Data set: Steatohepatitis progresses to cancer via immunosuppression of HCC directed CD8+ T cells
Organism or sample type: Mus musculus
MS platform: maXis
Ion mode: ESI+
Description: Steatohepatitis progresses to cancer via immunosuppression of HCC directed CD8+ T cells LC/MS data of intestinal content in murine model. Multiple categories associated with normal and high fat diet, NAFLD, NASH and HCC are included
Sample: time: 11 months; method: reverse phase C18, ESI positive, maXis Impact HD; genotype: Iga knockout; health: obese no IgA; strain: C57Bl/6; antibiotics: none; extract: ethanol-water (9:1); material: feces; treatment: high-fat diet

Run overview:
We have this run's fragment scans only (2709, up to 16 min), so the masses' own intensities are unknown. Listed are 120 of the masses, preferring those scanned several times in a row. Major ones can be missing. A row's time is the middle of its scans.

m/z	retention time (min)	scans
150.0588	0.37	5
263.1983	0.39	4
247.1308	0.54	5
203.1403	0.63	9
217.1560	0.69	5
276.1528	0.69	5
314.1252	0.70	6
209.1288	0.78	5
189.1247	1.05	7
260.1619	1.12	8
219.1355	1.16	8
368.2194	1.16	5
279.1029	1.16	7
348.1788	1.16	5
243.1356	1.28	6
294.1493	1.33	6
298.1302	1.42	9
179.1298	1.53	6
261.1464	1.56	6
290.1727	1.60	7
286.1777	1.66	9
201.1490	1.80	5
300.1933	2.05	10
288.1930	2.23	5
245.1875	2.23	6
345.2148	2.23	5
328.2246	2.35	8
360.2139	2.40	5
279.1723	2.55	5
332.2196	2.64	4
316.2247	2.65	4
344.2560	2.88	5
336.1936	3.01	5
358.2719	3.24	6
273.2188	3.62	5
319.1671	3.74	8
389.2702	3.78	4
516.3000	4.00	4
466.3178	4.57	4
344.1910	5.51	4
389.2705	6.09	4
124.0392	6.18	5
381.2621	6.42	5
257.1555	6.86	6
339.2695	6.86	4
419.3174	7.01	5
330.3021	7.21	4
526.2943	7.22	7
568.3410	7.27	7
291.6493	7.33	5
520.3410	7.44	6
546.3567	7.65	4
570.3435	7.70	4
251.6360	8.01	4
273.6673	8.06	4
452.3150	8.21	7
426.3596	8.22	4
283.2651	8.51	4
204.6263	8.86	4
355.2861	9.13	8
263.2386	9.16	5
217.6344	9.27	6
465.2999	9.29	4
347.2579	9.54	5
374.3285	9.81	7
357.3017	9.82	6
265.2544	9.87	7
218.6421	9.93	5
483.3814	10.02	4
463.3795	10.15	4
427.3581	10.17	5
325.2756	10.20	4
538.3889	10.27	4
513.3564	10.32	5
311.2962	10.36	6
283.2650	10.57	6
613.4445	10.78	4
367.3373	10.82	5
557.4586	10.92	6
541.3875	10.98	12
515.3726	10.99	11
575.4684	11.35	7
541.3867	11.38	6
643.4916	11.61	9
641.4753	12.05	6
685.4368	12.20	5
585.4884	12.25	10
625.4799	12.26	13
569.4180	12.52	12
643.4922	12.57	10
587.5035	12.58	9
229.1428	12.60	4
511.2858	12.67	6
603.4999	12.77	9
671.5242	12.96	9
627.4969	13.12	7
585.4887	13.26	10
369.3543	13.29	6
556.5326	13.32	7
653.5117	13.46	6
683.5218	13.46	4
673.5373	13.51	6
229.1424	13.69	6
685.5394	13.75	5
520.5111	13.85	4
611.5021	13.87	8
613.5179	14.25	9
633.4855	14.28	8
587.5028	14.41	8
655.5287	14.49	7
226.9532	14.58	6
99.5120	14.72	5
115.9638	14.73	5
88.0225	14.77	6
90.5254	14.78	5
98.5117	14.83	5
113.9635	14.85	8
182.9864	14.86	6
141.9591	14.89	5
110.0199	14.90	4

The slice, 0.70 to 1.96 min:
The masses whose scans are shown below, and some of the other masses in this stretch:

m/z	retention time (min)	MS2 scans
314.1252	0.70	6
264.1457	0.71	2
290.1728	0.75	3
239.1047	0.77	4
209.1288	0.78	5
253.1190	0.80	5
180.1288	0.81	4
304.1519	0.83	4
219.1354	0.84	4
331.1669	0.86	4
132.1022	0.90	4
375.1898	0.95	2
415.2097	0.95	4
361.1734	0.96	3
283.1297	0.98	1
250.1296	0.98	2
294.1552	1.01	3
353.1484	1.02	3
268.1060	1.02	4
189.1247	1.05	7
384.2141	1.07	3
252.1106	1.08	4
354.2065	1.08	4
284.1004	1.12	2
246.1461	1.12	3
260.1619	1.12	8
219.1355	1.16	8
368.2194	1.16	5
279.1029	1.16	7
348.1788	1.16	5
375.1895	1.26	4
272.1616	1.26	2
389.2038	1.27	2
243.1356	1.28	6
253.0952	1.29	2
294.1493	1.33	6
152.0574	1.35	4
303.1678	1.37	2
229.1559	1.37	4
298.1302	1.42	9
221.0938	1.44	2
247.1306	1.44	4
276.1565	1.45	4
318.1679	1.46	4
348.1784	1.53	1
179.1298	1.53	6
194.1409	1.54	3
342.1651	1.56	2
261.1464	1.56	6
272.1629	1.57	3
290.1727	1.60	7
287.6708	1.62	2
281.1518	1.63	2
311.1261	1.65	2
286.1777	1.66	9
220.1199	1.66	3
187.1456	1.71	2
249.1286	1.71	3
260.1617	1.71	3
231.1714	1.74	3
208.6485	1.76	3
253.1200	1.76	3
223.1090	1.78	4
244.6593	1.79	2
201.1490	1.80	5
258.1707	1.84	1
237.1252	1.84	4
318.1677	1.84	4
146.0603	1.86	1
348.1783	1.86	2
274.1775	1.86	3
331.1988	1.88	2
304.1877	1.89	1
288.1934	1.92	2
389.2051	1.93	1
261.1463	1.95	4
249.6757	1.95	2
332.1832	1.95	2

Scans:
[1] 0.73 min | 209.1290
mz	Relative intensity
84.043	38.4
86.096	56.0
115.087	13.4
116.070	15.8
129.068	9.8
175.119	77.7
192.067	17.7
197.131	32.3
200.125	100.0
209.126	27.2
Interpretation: Best ion formula, uncertain: C11H17N2O2+. Another ion of the same compound would help confirm this. Some main peaks are unassigned, so the spectrum may be mixed.

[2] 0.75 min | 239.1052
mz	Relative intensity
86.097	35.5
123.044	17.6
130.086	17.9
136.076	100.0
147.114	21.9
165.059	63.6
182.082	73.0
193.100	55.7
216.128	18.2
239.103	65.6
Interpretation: [M+H]+ of C11H14N2O4; a weak lead is Gly-Tyr, NCC(=O)NC(Cc1ccc(O)cc1)C(=O)O or something close to it. Confidence 0.56. Likely class: Carboxylic acids and derivatives.
Annotated peaks: 239.103: precursor; 182.082: C9H12NO3+ (loss of C2H3NO); 136.076: C8H10NO+; 130.086: C6H12NO2+; 123.044: C7H7O2+; 86.097: C5H12N+

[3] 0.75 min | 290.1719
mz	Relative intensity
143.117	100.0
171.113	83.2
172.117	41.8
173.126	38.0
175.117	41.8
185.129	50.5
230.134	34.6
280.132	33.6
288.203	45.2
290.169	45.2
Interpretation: C12H24N3O5+; most likely C12H23N3O5 as [M+H]+. No structure assigned.

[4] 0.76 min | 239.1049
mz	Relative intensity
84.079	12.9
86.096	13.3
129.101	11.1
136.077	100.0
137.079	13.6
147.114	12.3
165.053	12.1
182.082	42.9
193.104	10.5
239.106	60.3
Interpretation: Small ions: 86.096 C5H12N+. No formula scored well. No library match.

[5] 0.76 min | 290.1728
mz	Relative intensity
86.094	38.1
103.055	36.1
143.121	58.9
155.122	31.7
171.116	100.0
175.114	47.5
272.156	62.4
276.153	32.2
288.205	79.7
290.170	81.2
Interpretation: Best ion formula, uncertain: C12H24N3O5+. A better scan would help confirm this. Some main peaks are unassigned, so the spectrum may be mixed.

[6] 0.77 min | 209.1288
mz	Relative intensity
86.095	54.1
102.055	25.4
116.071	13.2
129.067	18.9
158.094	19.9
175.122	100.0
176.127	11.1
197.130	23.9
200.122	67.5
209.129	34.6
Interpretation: Small ions: 116.071 C5H10NO2+, 102.055 C4H8NO2+. No formula scored well. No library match.

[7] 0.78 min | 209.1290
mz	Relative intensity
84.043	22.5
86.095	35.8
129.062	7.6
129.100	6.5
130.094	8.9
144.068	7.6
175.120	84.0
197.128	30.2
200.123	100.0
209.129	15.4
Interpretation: Best ion formula, uncertain: C11H17N2O2+. The call may need more than this one scan. Some main peaks are unassigned, so the spectrum may be mixed.

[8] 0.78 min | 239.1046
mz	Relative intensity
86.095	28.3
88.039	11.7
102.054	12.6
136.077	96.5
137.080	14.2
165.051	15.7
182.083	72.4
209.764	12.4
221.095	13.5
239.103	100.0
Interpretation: [M+H]+ of C11H14N2O4; a weak lead is Gly-Tyr, NCC(=O)NC(Cc1ccc(O)cc1)C(=O)O or something close to it.

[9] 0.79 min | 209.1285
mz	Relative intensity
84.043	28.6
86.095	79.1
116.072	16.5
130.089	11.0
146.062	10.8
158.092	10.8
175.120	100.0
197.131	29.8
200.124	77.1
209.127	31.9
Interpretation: Small ions: 86.095 C5H12N+. Often a marker: 86.095 (leucine or isoleucine immonium); isomers are possible. No formula scored well. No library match.

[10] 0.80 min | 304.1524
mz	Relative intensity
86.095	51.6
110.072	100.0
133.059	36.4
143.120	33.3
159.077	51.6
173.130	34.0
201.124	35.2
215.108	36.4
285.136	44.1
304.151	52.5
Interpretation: C12H22N3O6+; most likely C12H21N3O6 as [M+H]+. No structure assigned. A better scan would help confirm this. Confidence 0.92.
Annotated peaks: 304.151: precursor; 201.124: C9H17N2O3+; 173.130: C8H17N2O2+; 159.077: C6H11N2O3+; 110.072: C5H8N3+; 86.095: C5H12N+

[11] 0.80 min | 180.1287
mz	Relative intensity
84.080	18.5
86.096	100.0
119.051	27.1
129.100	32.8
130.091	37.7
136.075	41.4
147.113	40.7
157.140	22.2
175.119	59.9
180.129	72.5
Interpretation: No formula scored well. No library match.

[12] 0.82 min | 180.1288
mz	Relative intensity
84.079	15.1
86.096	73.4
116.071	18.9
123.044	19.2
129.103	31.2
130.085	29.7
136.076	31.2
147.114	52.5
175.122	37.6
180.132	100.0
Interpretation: No formula scored well. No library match.

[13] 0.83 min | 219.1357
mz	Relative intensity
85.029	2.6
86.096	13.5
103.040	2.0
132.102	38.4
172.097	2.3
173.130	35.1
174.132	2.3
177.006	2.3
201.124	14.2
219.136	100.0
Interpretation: C9H19N2O4+; most likely C9H18N2O4 as [M+H]+. No structure assigned. Confidence 0.83. Likely class: Carboxylic acids and derivatives. A better scan would help confirm this.
Ranked candidates for C9H18N2O4 [M+H]+: Serylleucine, CC(C)CC(NC(=O)C(N)CO)C(=O)O 0.19; CC(C)CC(NC(=O)C(O)CN)C(=O)O 0.18; none of these 0.63
Annotated peaks: 219.136: precursor; 201.124: C9H17N2O3+ (loss of H2O); 172.097: C8H14NO3+ (loss of CH5NO); 132.102: C6H14NO2+ (loss of C3H5NO2); 103.040: C4H7O3+; 86.096: C5H12N+; 85.029: C4H5O2+

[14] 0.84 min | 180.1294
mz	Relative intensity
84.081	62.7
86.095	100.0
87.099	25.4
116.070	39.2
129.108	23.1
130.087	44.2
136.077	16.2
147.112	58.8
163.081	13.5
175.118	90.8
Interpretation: No formula scored well. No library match.

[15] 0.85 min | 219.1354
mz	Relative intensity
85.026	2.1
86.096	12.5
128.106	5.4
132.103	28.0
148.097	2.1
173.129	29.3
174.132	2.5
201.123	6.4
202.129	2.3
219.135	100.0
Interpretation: [M+H]+ of C9H18N2O4; a weak lead is Serylleucine, CC(C)CC(NC(=O)C(N)CO)C(=O)O or something close to it. Confidence 0.66. Likely class: Carboxylic acids and derivatives.
Annotated peaks: 219.135: precursor; 201.123: C9H17N2O3+ (loss of H2O); 173.129: C8H17N2O2+ (loss of CH2O2); 148.097: C6H14NO3+ (loss of C3H5NO); 132.103: C6H14NO2+ (loss of C3H5NO2); 128.106: C7H14NO+ (loss of C2H5NO3); 86.096: C5H12N+

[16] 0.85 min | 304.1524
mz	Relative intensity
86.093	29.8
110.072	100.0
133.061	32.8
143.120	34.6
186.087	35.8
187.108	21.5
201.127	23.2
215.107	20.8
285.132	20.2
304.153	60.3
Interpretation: Best ion formula, uncertain: C12H22N3O6+. A better scan would help confirm this. Confidence 0.69.
Annotated peaks: 304.153: precursor; 285.132: C12H19N3O5+•; 215.107: C12H13N3O+•; 187.108: C8H15N2O3+; 186.087: C7H12N3O3+; 133.061: C4H9N2O3+; 110.072: C5H8N3+

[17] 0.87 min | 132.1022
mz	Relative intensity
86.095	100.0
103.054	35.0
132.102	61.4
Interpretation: Best ion formula, uncertain: C6H14NO2+. A better scan would help confirm this.

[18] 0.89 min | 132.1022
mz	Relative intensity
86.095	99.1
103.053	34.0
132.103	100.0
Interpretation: Best ion formula, uncertain: C6H14NO2+. A better scan would help confirm this.

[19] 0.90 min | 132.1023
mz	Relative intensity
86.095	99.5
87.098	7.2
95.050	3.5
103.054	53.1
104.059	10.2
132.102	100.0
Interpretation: The ion is C6H14NO2+. A better scan would help confirm this.

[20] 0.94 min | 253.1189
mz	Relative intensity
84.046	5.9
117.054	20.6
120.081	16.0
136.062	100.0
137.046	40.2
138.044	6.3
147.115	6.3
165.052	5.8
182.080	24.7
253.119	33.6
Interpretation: Best ion formula, uncertain: C12H17N2O4+. A better scan would help confirm this. Confidence 0.73.
Annotated peaks: 253.119: precursor; 182.080: C9H12NO3+ (loss of C3H5NO); 136.062: C4H10NO4+; 120.081: C8H10N+; 117.054: C5H9O3+; 84.046: C4H6NO+

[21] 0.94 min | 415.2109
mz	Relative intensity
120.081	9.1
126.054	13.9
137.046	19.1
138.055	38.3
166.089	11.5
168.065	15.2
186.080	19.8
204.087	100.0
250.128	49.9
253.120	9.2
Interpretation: Small ions: 120.081 C8H10N+. No formula scored well. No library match.

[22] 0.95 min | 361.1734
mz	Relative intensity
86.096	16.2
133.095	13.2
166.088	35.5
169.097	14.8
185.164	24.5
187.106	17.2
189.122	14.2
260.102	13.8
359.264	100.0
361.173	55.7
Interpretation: Best ion formula, uncertain: C14H25N4O7+. A better scan would help confirm this.

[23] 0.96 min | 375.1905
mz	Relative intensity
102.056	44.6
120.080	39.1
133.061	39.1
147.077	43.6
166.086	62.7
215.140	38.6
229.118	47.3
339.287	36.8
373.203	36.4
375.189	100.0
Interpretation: Best ion formula, uncertain: C15H27N4O7+. A better scan would help confirm this. Confidence 0.63.
Annotated peaks: 375.189: precursor; 229.118: C10H17N2O4+; 215.140: C10H19N2O3+; 166.086: C9H12NO2+; 147.077: C5H11N2O3+; 133.061: C4H9N2O3+; 102.056: C4H8NO2+

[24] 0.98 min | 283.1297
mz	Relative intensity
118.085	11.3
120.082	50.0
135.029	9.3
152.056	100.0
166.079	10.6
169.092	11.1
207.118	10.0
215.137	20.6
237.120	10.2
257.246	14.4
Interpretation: Small ions: 118.085 C5H12NO2+. No formula scored well. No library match.

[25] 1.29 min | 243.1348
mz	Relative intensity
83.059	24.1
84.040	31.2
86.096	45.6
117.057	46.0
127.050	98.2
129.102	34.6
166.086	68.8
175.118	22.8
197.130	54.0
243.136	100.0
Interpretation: The ion is C11H19N2O4+. Confidence 0.90. Likely class: Carboxylic acids and derivatives.
Ranked candidates for C11H18N2O4 [M+H]+: Pyroglutamylleucine, CC(C)CC(NC(=O)C1CCC(=O)N1)C(=O)O 0.19; 2-[(5-oxopyrrolidine-2-carbonyl)amino]hexanoic acid, CCCCC(NC(=O)C1CCC(=O)N1)C(=O)O 0.05; PyroglutamylIsoleucine, CCC(C)C(NC(=O)C1CCC(=O)N1)C(=O)O 0.03; none of these 0.73
Annotated peaks: 243.136: precursor; 197.130: C10H17N2O2+ (loss of CH2O2); 166.086: C9H12NO2+ (loss of C2H7NO2); 129.102: C6H13N2O+; 127.050: C5H7N2O2+; 117.057: C8H7N+•; 86.096: C5H12N+

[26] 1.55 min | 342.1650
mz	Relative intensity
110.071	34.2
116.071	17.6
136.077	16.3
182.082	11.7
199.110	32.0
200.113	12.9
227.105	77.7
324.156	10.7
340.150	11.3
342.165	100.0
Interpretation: C15H24N3O6+; most likely C15H23N3O6 as [M+H]+. No structure assigned. Confidence 0.92.
Ranked candidates for C15H23N3O6 [M+H]+: Pro-Glu-Pro, O=C(O)CCC(NC(=O)C1CCCN1)C(=O)N1CCCC1C(=O)O 0.24; none of these 0.76
Annotated peaks: 342.165: precursor; 324.156: C15H22N3O5+ (loss of H2O); 227.105: C13H13N3O+•; 199.110: C12H13N3+•; 182.082: C9H12NO3+; 136.077: C8H10NO+; 116.071: C5H10NO2+; 110.071: C5H8N3+

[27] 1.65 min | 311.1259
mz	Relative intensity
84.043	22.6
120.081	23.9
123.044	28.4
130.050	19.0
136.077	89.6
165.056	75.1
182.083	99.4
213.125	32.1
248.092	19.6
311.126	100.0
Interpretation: Level 3: C14H18N2O6 | [M+H]+ | Glutamyltyrosine or isomer | NC(CCC(O)=NC(Cc1ccc(O)cc1)C(=O)O)C(=O)O The isomer alpha-Glutamyl-Tyrosine (NC(CCC(=O)O)C(=O)NC(Cc1ccc(O)cc1)C(=O)O) fits about as well.
Annotated peaks: 311.126: precursor; 248.092: C13H14NO4+ (loss of CH5NO2); 182.083: C9H12NO3+; 136.077: C8H10NO+; 130.050: C5H8NO3+; 123.044: C7H7O2+; 84.043: C4H6NO+

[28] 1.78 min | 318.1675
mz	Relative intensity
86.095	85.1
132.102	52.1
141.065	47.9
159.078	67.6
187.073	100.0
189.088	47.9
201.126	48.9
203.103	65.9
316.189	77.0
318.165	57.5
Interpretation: C13H24N3O6+; most likely C13H23N3O6 as [M+H]+. No structure assigned. Confidence 0.98.
Annotated peaks: 318.165: precursor; 203.103: C8H15N2O4+; 201.126: C12H15N3+•; 189.088: C7H13N2O4+; 187.073: C10H9N3O+•; 159.078: C6H11N2O3+; 141.065: C6H9N2O2+; 132.102: C6H14NO2+

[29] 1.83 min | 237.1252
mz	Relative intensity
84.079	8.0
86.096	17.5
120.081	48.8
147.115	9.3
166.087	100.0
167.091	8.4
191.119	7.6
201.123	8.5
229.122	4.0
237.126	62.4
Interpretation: Tentative: Ala-phe (C12H16N2O3, [M+H]+), C(C)(N)C(=O)NC(Cc1ccccc1)C(=O)O, or a close isomer. Belongs to Carboxylic acids and derivatives.
Annotated peaks: 237.126: precursor; 191.119: C11H15N2O+ (loss of CH2O2); 166.087: C9H12NO2+ (loss of C3H5NO); 120.081: C8H10N+

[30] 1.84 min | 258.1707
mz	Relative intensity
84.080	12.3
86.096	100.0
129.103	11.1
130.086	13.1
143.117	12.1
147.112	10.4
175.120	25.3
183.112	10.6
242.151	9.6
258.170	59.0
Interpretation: Best ion formula, uncertain: C13H24NO4+. The call may need more than this one scan. Confidence 0.68.
Ranked candidates for C13H23NO4 [M+H]+: 4-oxo-4-(2,2,6,6-tetramethylpiperidin-4-yl)oxybutanoic acid, CC1(C)CC(OC(=O)CCC(=O)O)CC(C)(C)N1 0.26; none of these 0.74
Annotated peaks: 258.170: precursor; 130.086: C6H12NO2+; 86.096: C5H12N+; 84.080: C5H10N+

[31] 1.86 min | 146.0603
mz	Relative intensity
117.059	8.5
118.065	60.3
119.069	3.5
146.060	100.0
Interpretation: The ion is C9H8NO+. A better scan would help confirm this. Confidence 0.95.
Annotated peaks: 146.060: precursor; 118.065: C8H8N+ (loss of CO)

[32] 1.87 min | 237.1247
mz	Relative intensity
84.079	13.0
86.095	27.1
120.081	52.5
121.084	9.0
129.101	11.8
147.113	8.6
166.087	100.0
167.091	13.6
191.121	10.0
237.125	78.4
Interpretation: C12H17N2O3+; most likely C12H16N2O3 as [M+H]+. No structure assigned. Confidence 0.97. Likely class: Carboxylic acids and derivatives.
Ranked candidates for C12H16N2O3 [M+H]+: Ala-phe, CC(N)C(=O)NC(Cc1ccccc1)C(=O)O 0.26; beta-Ala-Phe, NCCC(=O)NC(Cc1ccccc1)C(=O)O 0.05; 2-[[2-(methylamino)acetyl]amino]-3-phenylpropanoic acid, CNCC(=O)NC(Cc1ccccc1)C(=O)O (in silico) 0.03; none of these 0.66
Annotated peaks: 237.125: precursor; 166.087: C9H12NO2+ (loss of C3H5NO); 129.101: C6H13N2O+; 120.081: C8H10N+

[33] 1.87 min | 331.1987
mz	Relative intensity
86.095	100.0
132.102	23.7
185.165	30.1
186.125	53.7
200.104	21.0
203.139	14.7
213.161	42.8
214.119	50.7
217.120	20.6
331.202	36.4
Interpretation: C14H27N4O5+; most likely C14H26N4O5 as [M+H]+. No structure assigned. Confidence 0.96.
Annotated peaks: 217.120: C12H15N3O+•; 214.119: C9H16N3O3+; 213.161: C11H21N2O2+; 203.139: C9H19N2O3+; 200.104: C8H14N3O3+; 185.165: C10H21N2O+; 132.102: C6H14NO2+

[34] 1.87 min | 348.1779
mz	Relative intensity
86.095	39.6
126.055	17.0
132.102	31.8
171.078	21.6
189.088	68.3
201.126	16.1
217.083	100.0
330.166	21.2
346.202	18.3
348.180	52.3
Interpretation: Neutral losses: H2O to 330.166. No formula scored well. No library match.

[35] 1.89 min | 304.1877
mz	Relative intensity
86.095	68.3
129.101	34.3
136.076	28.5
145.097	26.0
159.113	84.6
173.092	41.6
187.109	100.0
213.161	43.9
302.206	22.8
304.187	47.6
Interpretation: C13H26N3O5+; most likely C13H25N3O5 as [M+H]+. No structure assigned. Confidence 0.80.
Annotated peaks: 304.187: precursor; 213.161: C11H21N2O2+ (loss of C2H5NO3); 187.109: C8H15N2O3+; 173.092: C7H13N2O3+; 159.113: C7H15N2O2+; 145.097: C6H13N2O2+; 136.076: C8H10NO+; 86.095: C5H12N+

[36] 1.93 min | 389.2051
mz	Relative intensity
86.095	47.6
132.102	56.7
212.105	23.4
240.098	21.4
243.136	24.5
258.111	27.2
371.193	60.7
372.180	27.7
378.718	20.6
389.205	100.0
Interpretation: C16H29N4O7+; most likely C16H28N4O7 as [M+H]+. No structure assigned. Confidence 0.71.
Annotated peaks: 389.205: precursor; 371.193: C16H27N4O6+ (loss of H2O); 243.136: C14H17N3O+•; 240.098: C10H14N3O4+; 132.102: C6H14NO2+; 86.095: C5H12N+

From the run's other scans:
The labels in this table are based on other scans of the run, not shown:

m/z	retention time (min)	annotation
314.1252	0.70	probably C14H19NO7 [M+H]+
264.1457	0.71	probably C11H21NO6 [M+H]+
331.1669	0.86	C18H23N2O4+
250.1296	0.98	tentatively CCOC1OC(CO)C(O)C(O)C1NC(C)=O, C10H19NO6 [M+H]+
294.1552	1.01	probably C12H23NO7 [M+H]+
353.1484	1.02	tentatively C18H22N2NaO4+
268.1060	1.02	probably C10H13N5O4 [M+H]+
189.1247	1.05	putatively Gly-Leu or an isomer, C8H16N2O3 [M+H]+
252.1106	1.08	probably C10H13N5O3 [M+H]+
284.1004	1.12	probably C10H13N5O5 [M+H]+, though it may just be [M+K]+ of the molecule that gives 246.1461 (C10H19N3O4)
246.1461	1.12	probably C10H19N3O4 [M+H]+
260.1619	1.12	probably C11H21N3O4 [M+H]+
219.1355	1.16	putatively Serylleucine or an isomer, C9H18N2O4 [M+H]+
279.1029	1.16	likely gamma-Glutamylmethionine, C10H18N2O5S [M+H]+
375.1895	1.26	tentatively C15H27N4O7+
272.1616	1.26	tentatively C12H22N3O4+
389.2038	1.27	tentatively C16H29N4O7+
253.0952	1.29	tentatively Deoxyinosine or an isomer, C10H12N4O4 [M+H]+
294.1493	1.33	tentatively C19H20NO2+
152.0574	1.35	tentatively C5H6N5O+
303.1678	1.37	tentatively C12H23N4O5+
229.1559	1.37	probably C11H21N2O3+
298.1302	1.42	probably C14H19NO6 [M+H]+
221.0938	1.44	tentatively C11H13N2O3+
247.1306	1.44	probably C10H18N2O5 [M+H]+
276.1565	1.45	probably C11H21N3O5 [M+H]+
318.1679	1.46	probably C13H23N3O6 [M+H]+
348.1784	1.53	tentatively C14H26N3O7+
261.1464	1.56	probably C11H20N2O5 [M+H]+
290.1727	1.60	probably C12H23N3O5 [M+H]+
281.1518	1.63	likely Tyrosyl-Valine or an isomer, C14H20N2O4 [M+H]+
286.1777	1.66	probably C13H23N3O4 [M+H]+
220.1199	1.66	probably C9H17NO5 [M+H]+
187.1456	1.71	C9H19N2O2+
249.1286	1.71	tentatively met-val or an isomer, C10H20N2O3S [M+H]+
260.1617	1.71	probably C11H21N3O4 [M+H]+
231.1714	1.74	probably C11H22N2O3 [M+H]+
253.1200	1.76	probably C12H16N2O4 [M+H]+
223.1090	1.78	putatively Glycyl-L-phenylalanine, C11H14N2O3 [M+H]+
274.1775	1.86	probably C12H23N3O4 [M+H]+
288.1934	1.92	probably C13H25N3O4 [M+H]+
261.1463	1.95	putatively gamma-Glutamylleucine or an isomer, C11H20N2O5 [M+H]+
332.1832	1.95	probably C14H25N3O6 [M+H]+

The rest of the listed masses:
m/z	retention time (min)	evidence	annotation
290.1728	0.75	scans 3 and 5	probably C12H23N3O5 [M+H]+
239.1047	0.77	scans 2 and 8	tentatively Gly-Tyr or an isomer, C11H14N2O4 [M+H]+
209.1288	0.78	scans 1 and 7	tentatively C11H17N2O2+ (the spectrum may be mixed)
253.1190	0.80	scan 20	tentatively C12H17N2O4+
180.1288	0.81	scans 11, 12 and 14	no label
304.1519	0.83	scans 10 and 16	probably C12H21N3O6 [M+H]+
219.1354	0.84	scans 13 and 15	tentatively Serylleucine or an isomer, C9H18N2O4 [M+H]+
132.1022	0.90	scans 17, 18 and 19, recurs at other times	tentatively C6H14NO2+ (perhaps background, or a peak's tail)
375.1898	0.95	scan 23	tentatively C15H27N4O7+
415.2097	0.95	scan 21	no label
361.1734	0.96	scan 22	tentatively C14H25N4O7+
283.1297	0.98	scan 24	no label
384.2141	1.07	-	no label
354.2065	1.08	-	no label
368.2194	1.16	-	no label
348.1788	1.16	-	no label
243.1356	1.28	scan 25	C11H19N2O4+
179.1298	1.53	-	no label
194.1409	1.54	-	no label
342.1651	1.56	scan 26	probably C15H23N3O6 [M+H]+
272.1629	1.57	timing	probably [M+H-H2O]+ of the molecule that gives 290.1727 (C12H23N3O5)
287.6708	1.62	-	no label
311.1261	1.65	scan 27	tentatively Glutamyltyrosine or an isomer, C14H18N2O6 [M+H]+
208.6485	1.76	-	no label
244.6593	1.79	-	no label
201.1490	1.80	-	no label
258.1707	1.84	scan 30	tentatively C13H24NO4+
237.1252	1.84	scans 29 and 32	tentatively Ala-phe or an isomer, C12H16N2O3 [M+H]+
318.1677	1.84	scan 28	probably C13H23N3O6 [M+H]+
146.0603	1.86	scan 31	probably C9H8NO+
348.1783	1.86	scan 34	no label
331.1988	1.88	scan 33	probably C14H26N4O5 [M+H]+
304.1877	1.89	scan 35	probably C13H25N3O5 [M+H]+
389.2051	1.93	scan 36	probably C16H28N4O7 [M+H]+
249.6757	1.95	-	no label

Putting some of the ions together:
- At 1.60 min, 2 masses probably come from one molecule, C12H23N3O5: 290.1727 [M+H]+ and 272.1629 [M+H-H2O]+.